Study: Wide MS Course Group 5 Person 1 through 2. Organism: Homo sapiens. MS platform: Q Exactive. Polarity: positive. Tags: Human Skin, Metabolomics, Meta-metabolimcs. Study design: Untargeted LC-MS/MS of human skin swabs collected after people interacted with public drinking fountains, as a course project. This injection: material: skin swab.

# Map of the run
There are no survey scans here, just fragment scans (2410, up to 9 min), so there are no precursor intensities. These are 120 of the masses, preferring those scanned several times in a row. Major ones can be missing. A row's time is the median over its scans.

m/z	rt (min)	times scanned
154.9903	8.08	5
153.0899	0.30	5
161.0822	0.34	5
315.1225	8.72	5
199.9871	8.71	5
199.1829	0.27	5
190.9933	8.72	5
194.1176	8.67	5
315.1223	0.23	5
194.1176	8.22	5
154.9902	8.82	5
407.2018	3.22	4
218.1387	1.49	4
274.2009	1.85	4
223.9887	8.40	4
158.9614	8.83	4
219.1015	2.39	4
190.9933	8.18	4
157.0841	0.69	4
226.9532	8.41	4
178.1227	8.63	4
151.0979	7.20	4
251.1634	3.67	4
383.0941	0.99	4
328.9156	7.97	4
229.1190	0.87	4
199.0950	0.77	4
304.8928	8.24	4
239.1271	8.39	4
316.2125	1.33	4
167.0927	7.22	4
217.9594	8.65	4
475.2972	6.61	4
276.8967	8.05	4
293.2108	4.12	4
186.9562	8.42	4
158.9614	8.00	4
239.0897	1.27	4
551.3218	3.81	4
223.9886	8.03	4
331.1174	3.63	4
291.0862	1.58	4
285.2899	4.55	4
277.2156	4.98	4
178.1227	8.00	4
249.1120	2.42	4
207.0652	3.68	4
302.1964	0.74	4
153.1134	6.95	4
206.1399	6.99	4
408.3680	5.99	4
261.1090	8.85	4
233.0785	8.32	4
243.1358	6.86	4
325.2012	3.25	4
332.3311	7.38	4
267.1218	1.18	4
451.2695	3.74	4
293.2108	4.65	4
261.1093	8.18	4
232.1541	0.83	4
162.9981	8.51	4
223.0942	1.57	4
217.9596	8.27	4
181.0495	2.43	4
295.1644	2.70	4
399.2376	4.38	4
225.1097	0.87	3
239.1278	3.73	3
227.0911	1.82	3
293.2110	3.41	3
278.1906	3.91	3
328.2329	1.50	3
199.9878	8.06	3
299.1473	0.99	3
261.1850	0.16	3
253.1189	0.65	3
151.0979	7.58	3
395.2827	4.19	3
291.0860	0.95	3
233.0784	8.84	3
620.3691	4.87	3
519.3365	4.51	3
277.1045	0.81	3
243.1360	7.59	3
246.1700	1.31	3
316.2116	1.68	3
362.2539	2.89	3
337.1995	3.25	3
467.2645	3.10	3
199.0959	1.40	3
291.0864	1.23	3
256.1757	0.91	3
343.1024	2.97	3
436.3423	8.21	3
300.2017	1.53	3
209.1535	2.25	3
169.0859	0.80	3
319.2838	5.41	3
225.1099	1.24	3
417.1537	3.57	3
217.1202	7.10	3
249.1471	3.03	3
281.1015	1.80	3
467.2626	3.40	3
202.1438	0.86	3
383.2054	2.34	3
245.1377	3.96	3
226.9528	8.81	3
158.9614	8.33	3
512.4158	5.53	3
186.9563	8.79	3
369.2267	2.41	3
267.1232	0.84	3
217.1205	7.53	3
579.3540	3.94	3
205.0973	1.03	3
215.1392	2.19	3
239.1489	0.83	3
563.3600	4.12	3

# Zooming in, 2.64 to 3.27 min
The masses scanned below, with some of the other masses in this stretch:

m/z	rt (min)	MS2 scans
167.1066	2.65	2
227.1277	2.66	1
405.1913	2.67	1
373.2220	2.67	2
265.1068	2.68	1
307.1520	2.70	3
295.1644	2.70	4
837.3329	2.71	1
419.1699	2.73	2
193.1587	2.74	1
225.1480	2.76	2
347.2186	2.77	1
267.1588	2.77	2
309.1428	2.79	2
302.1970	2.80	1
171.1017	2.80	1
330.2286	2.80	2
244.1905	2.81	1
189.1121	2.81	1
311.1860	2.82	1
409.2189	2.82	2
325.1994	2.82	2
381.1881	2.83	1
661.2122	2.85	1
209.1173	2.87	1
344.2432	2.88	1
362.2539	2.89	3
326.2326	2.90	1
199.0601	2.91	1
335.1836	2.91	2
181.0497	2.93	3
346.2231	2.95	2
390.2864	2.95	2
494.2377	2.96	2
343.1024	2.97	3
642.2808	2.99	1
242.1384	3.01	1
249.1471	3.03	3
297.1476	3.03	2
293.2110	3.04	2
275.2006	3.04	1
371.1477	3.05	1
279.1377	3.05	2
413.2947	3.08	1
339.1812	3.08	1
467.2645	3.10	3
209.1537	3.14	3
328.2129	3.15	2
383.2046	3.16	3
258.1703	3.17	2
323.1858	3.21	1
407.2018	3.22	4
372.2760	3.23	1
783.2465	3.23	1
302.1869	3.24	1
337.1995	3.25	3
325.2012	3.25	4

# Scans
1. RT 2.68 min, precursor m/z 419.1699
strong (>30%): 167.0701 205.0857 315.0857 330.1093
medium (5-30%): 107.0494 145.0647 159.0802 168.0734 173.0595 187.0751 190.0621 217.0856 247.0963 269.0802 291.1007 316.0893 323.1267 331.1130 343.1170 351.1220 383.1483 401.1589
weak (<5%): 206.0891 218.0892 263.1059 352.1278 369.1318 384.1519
[M+H]+ of C22H26O8; probably syringaresinol, COc1cc(C2OCC3C(c4cc(OC)c(O)c(OC)c4)OCC23)cc(OC)c1O or a near isomer. Confidence 0.80.
Chance of each structure for C22H26O8 [M+H]+: syringaresinol, COc1cc(C2OCC3C(c4cc(OC)c(O)c(OC)c4)OCC23)cc(OC)c1O 0.42; other 0.58
Peak assignments: m/z 401.1589 C22H25O7+; m/z 383.1483 C22H23O6+; m/z 351.1220 C21H19O5+; m/z 343.1170 C19H19O6+; m/z 330.1093 C18H18O6+•; m/z 323.1267 C20H19O4+; m/z 315.0857 C17H15O6+; m/z 291.1007 C19H15O3+; m/z 269.0802 C16H13O4+; m/z 247.0963 C14H15O4+; m/z 217.0856 C13H13O3+; m/z 205.0857 C12H13O3+; m/z 187.0751 C12H11O2+; m/z 173.0595 C11H9O2+; m/z 167.0701 C9H11O3+; m/z 159.0802 C11H11O+; m/z 145.0647 C10H9O+; m/z 107.0494 C7H7O+

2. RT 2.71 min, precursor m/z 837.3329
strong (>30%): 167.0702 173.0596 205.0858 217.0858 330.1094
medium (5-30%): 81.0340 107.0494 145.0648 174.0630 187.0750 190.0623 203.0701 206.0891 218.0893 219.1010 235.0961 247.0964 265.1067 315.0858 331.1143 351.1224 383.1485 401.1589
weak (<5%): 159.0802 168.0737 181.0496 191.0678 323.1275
Elutes with scan 1, and together they fit one molecule, C22H26O8, as [M+H]+ there and [2M+H]+ here. That would make the ion C44H53O16+.
Peak assignments: m/z 401.1589 C22H25O7+; m/z 383.1485 C22H23O6+; m/z 351.1224 C21H19O5+; m/z 330.1094 C18H18O6+•; m/z 323.1275 C20H19O4+; m/z 315.0858 C17H15O6+; m/z 265.1067 C14H17O5+; m/z 247.0964 C14H15O4+; m/z 235.0961 C13H15O4+; m/z 219.1010 C13H15O3+; m/z 217.0858 C13H13O3+; m/z 205.0858 C12H13O3+; m/z 203.0701 C12H11O3+; m/z 190.0623 C11H10O3+•; m/z 187.0750 C12H11O2+; m/z 173.0596 C11H9O2+; m/z 167.0702 C9H11O3+; m/z 145.0648 C10H9O+; m/z 107.0494 C7H7O+; m/z 81.0340 C5H5O+

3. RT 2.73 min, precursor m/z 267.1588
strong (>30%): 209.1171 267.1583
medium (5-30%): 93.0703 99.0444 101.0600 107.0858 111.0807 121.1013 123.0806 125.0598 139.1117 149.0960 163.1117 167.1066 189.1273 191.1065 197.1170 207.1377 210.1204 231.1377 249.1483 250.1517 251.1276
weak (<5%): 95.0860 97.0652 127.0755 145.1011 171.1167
Ion formula C15H23O4+; adduct and structure open. Confidence 1.00.
Peak assignments: m/z 267.1583 C15H23O4+ precursor; m/z 251.1276 C14H19O4+; m/z 249.1483 C15H21O3+; m/z 231.1377 C15H19O2+; m/z 209.1171 C12H17O3+; m/z 207.1377 C13H19O2+; m/z 197.1170 C11H17O3+; m/z 191.1065 C12H15O2+; m/z 189.1273 C13H17O+; m/z 171.1167 C13H15+; m/z 167.1066 C10H15O2+; m/z 163.1117 C11H15O+; m/z 149.0960 C10H13O+; m/z 145.1011 C11H13+; m/z 139.1117 C9H15O+; m/z 127.0755 C7H11O2+; m/z 125.0598 C7H9O2+; m/z 121.1013 C9H13+; m/z 111.0807 C7H11O+; m/z 107.0858 C8H11+; m/z 101.0600 C5H9O2+; m/z 99.0444 C5H7O2+; m/z 97.0652 C6H9O+; m/z 95.0860 C7H11+; m/z 93.0703 C7H9+

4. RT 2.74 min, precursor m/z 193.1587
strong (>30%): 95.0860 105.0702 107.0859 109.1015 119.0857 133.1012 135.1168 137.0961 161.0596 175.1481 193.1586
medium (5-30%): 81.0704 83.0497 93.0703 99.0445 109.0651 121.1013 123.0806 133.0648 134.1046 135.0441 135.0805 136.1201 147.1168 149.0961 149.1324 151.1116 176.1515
Ion formula C13H21O+; adduct and structure open. Confidence 1.00.
Peak assignments: m/z 193.1586 C13H21O+ precursor; m/z 175.1481 C13H19+; m/z 151.1116 C10H15O+; m/z 149.1324 C11H17+; m/z 149.0961 C10H13O+; m/z 147.1168 C11H15+; m/z 137.0961 C9H13O+; m/z 135.1168 C10H15+; m/z 135.0805 C9H11O+; m/z 133.1012 C10H13+; m/z 121.1013 C9H13+; m/z 119.0857 C9H11+; m/z 109.1015 C8H13+; m/z 109.0651 C7H9O+; m/z 107.0859 C8H11+; m/z 105.0702 C8H9+; m/z 95.0860 C7H11+; m/z 93.0703 C7H9+; m/z 83.0497 C5H7O+; m/z 81.0704 C6H9+

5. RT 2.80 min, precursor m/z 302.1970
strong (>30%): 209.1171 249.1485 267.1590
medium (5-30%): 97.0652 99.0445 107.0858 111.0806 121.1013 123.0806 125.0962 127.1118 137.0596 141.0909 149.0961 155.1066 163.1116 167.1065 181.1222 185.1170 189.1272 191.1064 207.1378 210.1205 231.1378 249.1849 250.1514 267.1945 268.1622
Likely formula C15H24O5 ([M+NH4]+, ion C15H28NO5+). Confidence 0.97.
Peak assignments: m/z 267.1590 C15H23O4+; m/z 249.1485 C15H21O3+; m/z 231.1378 C15H19O2+; m/z 209.1171 C12H17O3+; m/z 207.1378 C13H19O2+; m/z 191.1064 C12H15O2+; m/z 189.1272 C13H17O+; m/z 185.1170 C10H17O3+; m/z 181.1222 C11H17O2+; m/z 167.1065 C10H15O2+; m/z 163.1116 C11H15O+; m/z 155.1066 C9H15O2+; m/z 149.0961 C10H13O+; m/z 141.0909 C8H13O2+; m/z 137.0596 C8H9O2+; m/z 127.1118 C8H15O+; m/z 121.1013 C9H13+; m/z 111.0806 C7H11O+; m/z 107.0858 C8H11+; m/z 99.0445 C5H7O2+; m/z 97.0652 C6H9O+

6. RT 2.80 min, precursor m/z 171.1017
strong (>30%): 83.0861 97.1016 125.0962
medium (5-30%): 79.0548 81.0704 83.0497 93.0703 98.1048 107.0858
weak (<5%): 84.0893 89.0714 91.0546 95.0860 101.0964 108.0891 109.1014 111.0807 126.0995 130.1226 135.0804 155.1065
Ion formula C9H15O3+; adduct and structure open. Confidence 1.00.
Peak assignments: m/z 107.0858 C8H11+; m/z 97.1016 C7H13+; m/z 93.0703 C7H9+; m/z 83.0861 C6H11+; m/z 83.0497 C5H7O+; m/z 81.0704 C6H9+; m/z 79.0548 C6H7+

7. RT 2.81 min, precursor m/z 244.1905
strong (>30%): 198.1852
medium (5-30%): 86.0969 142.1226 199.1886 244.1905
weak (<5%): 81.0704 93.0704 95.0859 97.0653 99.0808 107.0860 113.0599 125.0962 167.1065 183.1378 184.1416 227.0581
Likely formula C13H25NO3 ([M+H]+, ion C13H26NO3+). Confidence 0.99.
Peak assignments: m/z 244.1905 C13H26NO3+ precursor; m/z 198.1852 C12H24NO+; m/z 142.1226 C8H16NO+; m/z 99.0808 C6H11O+; m/z 95.0859 C7H11+; m/z 86.0969 C5H12N+

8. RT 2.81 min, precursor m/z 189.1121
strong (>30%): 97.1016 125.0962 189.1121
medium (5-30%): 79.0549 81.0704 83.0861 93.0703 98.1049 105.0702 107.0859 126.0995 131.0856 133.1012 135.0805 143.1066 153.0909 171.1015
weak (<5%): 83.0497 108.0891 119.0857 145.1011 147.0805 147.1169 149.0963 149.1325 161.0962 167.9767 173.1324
Likely formula C9H16O4 ([M+H]+, ion C9H17O4+). Confidence 0.95. Likely class: Fatty Acyls.
Chance of each structure for C9H16O4 [M+H]+: Azelaic acid, O=C(O)CCCCCCCC(=O)O 0.49; 3-ethylheptanedioic acid, CCC(CCCC(=O)O)CC(=O)O 0.03; 3,4-dimethylheptanedioic acid, CC(CCC(=O)O)C(C)CC(=O)O 0.03; other 0.45
Peak assignments: m/z 189.1121 C9H17O4+ precursor; m/z 171.1015 C9H15O3+; m/z 153.0909 C9H13O2+; m/z 143.1066 C8H15O2+; m/z 135.0805 C9H11O+; m/z 107.0859 C8H11+; m/z 105.0702 C8H9+; m/z 97.1016 C7H13+; m/z 93.0703 C7H9+; m/z 83.0861 C6H11+; m/z 81.0704 C6H9+; m/z 79.0549 C6H7+

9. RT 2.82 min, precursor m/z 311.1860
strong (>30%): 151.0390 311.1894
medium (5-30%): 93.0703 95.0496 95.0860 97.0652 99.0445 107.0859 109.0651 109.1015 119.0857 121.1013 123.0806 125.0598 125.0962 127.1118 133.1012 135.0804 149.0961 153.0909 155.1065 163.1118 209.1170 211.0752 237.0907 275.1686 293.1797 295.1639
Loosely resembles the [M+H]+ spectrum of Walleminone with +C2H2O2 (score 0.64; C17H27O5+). Tentative formulas, best first: C17H27O5+ 0.43. Small ions: 163.1118 C11H15O+, 149.0961 C10H13O+, 135.0804 C9H11O+, 133.1012 C10H13+, 127.1118 C8H15O+, 125.0598 C7H9O2+, 121.1013 C9H13+, 119.0857 C9H11+, 109.1015 C8H13+, 109.0651 C7H9O+, 107.0859 C8H11+, 99.0445 C5H7O2+, 97.0652 C6H9O+, 95.0860 C7H11+, 95.0496 C6H7O+, 93.0703 C7H9+.

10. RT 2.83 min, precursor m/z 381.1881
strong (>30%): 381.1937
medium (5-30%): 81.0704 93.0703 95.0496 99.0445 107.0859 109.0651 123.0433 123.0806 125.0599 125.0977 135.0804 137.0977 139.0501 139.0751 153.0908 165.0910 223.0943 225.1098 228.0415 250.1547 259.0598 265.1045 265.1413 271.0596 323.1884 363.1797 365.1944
Tentative formulas, best first: C16H25N6O5+ 0.23. Small ions: 139.0501 C6H7N2O2+, 135.0804 C9H11O+, 125.0599 C7H9O2+, 109.0651 C7H9O+, 107.0859 C8H11+, 99.0445 C5H7O2+, 95.0496 C6H7O+, 93.0703 C7H9+, 81.0704 C6H9+.

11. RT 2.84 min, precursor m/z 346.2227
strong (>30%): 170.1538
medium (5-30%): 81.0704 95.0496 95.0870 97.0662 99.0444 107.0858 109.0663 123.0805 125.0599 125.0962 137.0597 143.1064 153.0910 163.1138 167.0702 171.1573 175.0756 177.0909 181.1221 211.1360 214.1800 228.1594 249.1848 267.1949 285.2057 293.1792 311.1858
Ion formula C17H32NO6+; adduct and structure open. Confidence 0.92.
Peak assignments: m/z 311.1858 C17H27O5+; m/z 285.2057 C16H29O4+; m/z 267.1949 C16H27O3+; m/z 249.1848 C16H25O2+; m/z 228.1594 C12H22NO3+; m/z 214.1800 C12H24NO2+; m/z 181.1221 C11H17O2+; m/z 177.0909 C11H13O2+; m/z 175.0756 C11H11O2+; m/z 170.1538 C10H20NO+; m/z 167.0702 C9H11O3+; m/z 153.0910 C9H13O2+; m/z 143.1064 C8H15O2+; m/z 137.0597 C8H9O2+; m/z 125.0599 C7H9O2+; m/z 107.0858 C8H11+; m/z 99.0444 C5H7O2+; m/z 95.0496 C6H7O+; m/z 81.0704 C6H9+

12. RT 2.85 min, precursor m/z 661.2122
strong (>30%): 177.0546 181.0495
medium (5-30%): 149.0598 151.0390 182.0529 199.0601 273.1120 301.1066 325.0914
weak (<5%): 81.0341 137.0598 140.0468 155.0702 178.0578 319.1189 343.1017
Ion formula C32H37O15+; adduct and structure open. Confidence 0.98.
Peak assignments: m/z 325.0914 C15H17O8+; m/z 301.1066 C17H17O5+; m/z 273.1120 C16H17O4+; m/z 199.0601 C9H11O5+; m/z 181.0495 C9H9O4+; m/z 177.0546 C10H9O3+; m/z 155.0702 C8H11O3+; m/z 151.0390 C8H7O3+; m/z 149.0598 C9H9O2+

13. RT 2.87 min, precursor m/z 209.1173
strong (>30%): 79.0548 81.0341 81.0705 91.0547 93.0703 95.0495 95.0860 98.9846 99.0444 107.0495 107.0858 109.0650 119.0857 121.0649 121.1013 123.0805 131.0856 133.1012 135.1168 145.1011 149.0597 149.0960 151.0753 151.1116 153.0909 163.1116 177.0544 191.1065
Ion formula C12H17O3+; adduct and structure open. Confidence 1.00.
Peak assignments: m/z 191.1065 C12H15O2+; m/z 163.1116 C11H15O+; m/z 153.0909 C9H13O2+; m/z 151.1116 C10H15O+; m/z 151.0753 C9H11O2+; m/z 149.0960 C10H13O+; m/z 149.0597 C9H9O2+; m/z 145.1011 C11H13+; m/z 135.1168 C10H15+; m/z 133.1012 C10H13+; m/z 131.0856 C10H11+; m/z 121.1013 C9H13+; m/z 121.0649 C8H9O+; m/z 119.0857 C9H11+; m/z 109.0650 C7H9O+; m/z 107.0858 C8H11+; m/z 107.0495 C7H7O+; m/z 99.0444 C5H7O2+; m/z 95.0860 C7H11+; m/z 95.0495 C6H7O+; m/z 93.0703 C7H9+; m/z 91.0547 C7H7+; m/z 81.0705 C6H9+; m/z 81.0341 C5H5O+; m/z 79.0548 C6H7+

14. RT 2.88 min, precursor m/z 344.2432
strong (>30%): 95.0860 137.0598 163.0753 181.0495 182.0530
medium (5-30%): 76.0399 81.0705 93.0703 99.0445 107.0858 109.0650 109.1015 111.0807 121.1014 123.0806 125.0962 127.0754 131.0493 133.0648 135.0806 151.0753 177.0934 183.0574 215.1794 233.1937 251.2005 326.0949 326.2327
Ion formula C18H34NO5+; adduct and structure open. Another ion of the same compound would help confirm this. Confidence 0.98.
Peak assignments: m/z 326.2327 C18H32NO4+; m/z 251.2005 C16H27O2+; m/z 215.1794 C16H23+; m/z 181.0495 C9H9O4+; m/z 163.0753 C10H11O2+; m/z 151.0753 C9H11O2+; m/z 137.0598 C8H9O2+; m/z 135.0806 C9H11O+; m/z 133.0648 C9H9O+; m/z 131.0493 C9H7O+; m/z 127.0754 C7H11O2+; m/z 121.1014 C9H13+; m/z 111.0807 C7H11O+; m/z 109.1015 C8H13+; m/z 109.0650 C7H9O+; m/z 107.0858 C8H11+; m/z 99.0445 C5H7O2+; m/z 95.0860 C7H11+; m/z 93.0703 C7H9+; m/z 81.0705 C6H9+; m/z 76.0399 C2H6NO2+

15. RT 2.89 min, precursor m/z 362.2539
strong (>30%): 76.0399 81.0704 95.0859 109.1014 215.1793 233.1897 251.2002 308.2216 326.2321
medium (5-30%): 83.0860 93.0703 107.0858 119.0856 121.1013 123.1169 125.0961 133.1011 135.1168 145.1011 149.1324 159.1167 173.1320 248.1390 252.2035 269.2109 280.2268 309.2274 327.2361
Likely formula C18H35NO6 ([M+H]+, ion C18H36NO6+). Confidence 0.98.
Chance of each structure for C18H35NO6 [M+H]+: O=C(O)CNC(=O)CCCCCCCC(O)C(O)CCCCCCO (in silico) 0.16; other 0.84
Peak assignments: m/z 326.2321 C18H32NO4+; m/z 308.2216 C18H30NO3+; m/z 280.2268 C17H30NO2+; m/z 269.2109 C16H29O3+; m/z 251.2002 C16H27O2+; m/z 233.1897 C16H25O+; m/z 215.1793 C16H23+; m/z 173.1320 C13H17+; m/z 159.1167 C12H15+; m/z 149.1324 C11H17+; m/z 145.1011 C11H13+; m/z 135.1168 C10H15+; m/z 133.1011 C10H13+; m/z 123.1169 C9H15+; m/z 121.1013 C9H13+; m/z 119.0856 C9H11+; m/z 109.1014 C8H13+; m/z 107.0858 C8H11+; m/z 95.0859 C7H11+; m/z 93.0703 C7H9+; m/z 83.0860 C6H11+; m/z 81.0704 C6H9+; m/z 76.0399 C2H6NO2+

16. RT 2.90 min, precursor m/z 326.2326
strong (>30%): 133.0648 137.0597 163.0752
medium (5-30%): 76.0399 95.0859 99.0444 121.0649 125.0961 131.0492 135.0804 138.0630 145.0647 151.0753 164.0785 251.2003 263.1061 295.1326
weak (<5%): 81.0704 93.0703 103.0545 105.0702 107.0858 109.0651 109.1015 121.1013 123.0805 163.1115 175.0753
Ion formula C18H32NO4+; adduct and structure open. Confidence 0.98. Likely class: Phenols.
Peak assignments: m/z 251.2003 C16H27O2+; m/z 163.0752 C10H11O2+; m/z 151.0753 C9H11O2+; m/z 145.0647 C10H9O+; m/z 137.0597 C8H9O2+; m/z 135.0804 C9H11O+; m/z 133.0648 C9H9O+; m/z 131.0492 C9H7O+; m/z 121.0649 C8H9O+; m/z 109.1015 C8H13+; m/z 109.0651 C7H9O+; m/z 107.0858 C8H11+; m/z 105.0702 C8H9+; m/z 103.0545 C8H7+; m/z 99.0444 C5H7O2+; m/z 95.0859 C7H11+; m/z 81.0704 C6H9+

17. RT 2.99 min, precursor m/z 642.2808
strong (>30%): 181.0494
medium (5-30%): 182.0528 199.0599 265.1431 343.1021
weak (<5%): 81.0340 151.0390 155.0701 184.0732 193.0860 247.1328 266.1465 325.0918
Tentative formulas, best first: C36H40N3O8+ 0.12.

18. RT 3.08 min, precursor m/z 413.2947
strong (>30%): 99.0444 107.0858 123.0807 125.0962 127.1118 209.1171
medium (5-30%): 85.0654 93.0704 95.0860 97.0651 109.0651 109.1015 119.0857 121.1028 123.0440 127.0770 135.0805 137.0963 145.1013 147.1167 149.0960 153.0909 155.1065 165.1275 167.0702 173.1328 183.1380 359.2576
Small ions: 173.1328 C13H17+, 165.1275 C11H17O+, 147.1167 C11H15+, 145.1013 C11H13+, 137.0963 C9H13O+, 135.0805 C9H11O+, 127.1118 C8H15O+, 123.0440 C7H7O2+, 119.0857 C9H11+, 109.1015 C8H13+, 109.0651 C7H9O+, 107.0858 C8H11+, 99.0444 C5H7O2+, 97.0651 C6H9O+, 95.0860 C7H11+, 93.0704 C7H9+, 85.0654 C5H9O+.

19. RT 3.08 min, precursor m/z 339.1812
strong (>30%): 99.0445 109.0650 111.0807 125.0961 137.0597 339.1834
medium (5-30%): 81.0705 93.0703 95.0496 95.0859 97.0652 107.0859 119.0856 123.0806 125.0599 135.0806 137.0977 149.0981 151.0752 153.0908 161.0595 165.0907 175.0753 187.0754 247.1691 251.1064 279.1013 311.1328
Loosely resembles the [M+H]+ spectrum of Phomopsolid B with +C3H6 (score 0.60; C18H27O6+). Tentative formulas, best first: C19H23N4O2+ 0.60; C18H27O6+ 0.40. The first would be C19H22N4O2 as [M+H]+. Assuming C19H23N4O2+: assigned product ions: 251.1064 C17H15O2+, 187.0754 C12H11O2+, 175.0753 C11H11O2+, 165.0907 C10H13O2+, 161.0595 C10H9O2+, 153.0908 C9H13O2+, 151.0752 C9H11O2+, 137.0597 C8H9O2+, 135.0806 C9H11O+, 125.0599 C7H9O2+, 119.0856 C9H11+, 111.0807 C7H11O+, 109.0650 C7H9O+, 107.0859 C8H11+, 99.0445 C5H7O2+, 97.0652 C6H9O+, 95.0859 C7H11+, 95.0496 C6H7O+, 93.0703 C7H9+, 81.0705 C6H9+.

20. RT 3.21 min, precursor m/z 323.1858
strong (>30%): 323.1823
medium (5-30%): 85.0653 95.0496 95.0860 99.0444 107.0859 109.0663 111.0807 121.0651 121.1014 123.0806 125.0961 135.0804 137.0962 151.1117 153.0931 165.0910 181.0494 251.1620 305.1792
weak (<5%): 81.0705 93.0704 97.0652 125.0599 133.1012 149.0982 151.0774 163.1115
Tentative formulas, best first: C18H27O5+ 0.78. The first would be C18H26O5 as [M+H]+. Assuming C18H27O5+: fragment formulas: 181.0494 C9H9O4+, 165.0910 C10H13O2+, 163.1115 C11H15O+, 151.1117 C10H15O+, 137.0962 C9H13O+, 135.0804 C9H11O+, 133.1012 C10H13+, 125.0599 C7H9O2+, 121.1014 C9H13+, 121.0651 C8H9O+, 111.0807 C7H11O+, 107.0859 C8H11+, 99.0444 C5H7O2+, 97.0652 C6H9O+, 95.0860 C7H11+, 95.0496 C6H7O+, 93.0704 C7H9+, 85.0653 C5H9O+, 81.0705 C6H9+.

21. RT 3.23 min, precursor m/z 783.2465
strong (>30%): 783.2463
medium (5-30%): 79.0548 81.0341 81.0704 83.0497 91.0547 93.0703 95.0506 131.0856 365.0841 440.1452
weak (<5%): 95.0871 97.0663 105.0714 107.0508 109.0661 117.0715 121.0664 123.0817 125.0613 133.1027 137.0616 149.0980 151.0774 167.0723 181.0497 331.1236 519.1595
Likely formula C37H44O17 ([M+Na]+, ion C37H44NaO17+).

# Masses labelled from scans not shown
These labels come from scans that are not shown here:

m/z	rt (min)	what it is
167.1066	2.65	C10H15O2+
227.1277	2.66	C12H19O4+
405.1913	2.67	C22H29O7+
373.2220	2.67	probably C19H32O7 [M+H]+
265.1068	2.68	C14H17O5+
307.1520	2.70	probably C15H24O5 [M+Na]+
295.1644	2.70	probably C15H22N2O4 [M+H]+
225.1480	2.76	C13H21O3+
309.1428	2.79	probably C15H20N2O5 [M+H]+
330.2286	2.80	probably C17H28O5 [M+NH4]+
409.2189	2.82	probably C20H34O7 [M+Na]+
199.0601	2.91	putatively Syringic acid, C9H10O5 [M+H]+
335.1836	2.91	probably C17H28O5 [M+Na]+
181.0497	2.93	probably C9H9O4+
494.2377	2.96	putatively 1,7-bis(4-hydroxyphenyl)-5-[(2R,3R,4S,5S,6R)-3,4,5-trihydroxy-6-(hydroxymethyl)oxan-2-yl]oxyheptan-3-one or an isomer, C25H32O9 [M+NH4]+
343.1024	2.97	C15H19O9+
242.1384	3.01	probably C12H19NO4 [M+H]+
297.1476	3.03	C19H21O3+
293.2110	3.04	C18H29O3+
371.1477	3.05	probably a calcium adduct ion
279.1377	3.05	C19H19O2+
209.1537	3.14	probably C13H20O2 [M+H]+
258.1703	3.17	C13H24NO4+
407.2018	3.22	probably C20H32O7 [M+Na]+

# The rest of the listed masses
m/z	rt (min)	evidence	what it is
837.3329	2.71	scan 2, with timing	probably [2M+H]+ of the molecule that gives 419.1699 (likely syringaresinol or an isomer)
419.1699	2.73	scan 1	likely syringaresinol or an isomer, C22H26O8 [M+H]+
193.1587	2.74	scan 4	C13H21O+
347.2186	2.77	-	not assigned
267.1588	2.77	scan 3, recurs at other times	C15H23O4+ (perhaps background, or a peak's tail)
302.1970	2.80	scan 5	probably C15H24O5 [M+NH4]+
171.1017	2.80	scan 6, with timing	probably [M+H-H2O]+ of the molecule that gives 189.1121 (C9H16O4)
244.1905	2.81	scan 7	probably C13H25NO3 [M+H]+
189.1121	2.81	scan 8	probably C9H16O4 [M+H]+
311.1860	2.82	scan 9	not assigned
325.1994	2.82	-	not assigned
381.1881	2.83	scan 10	not assigned
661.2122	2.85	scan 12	C32H37O15+
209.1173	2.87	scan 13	C12H17O3+
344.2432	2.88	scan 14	probably C18H34NO5+
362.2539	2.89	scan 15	probably C18H35NO6 [M+H]+
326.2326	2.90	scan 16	C18H32NO4+
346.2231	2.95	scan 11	C17H32NO6+
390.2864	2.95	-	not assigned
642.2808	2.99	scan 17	not assigned
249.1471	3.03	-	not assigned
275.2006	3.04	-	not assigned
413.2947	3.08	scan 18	not assigned
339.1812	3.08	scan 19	not assigned
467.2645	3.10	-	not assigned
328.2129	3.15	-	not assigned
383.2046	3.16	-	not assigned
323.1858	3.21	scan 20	not assigned
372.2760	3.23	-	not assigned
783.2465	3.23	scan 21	probably C37H44O17 [M+Na]+
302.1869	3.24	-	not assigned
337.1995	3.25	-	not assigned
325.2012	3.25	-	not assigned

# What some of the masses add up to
- At 2.73 min, 2 masses probably come from one molecule, likely syringaresinol or an isomer (C22H26O8): 419.1699 [M+H]+ and 837.3329 [2M+H]+.
- At 2.81 min, 2 masses probably come from one molecule, C9H16O4: 189.1121 [M+H]+ and 171.1017 [M+H-H2O]+.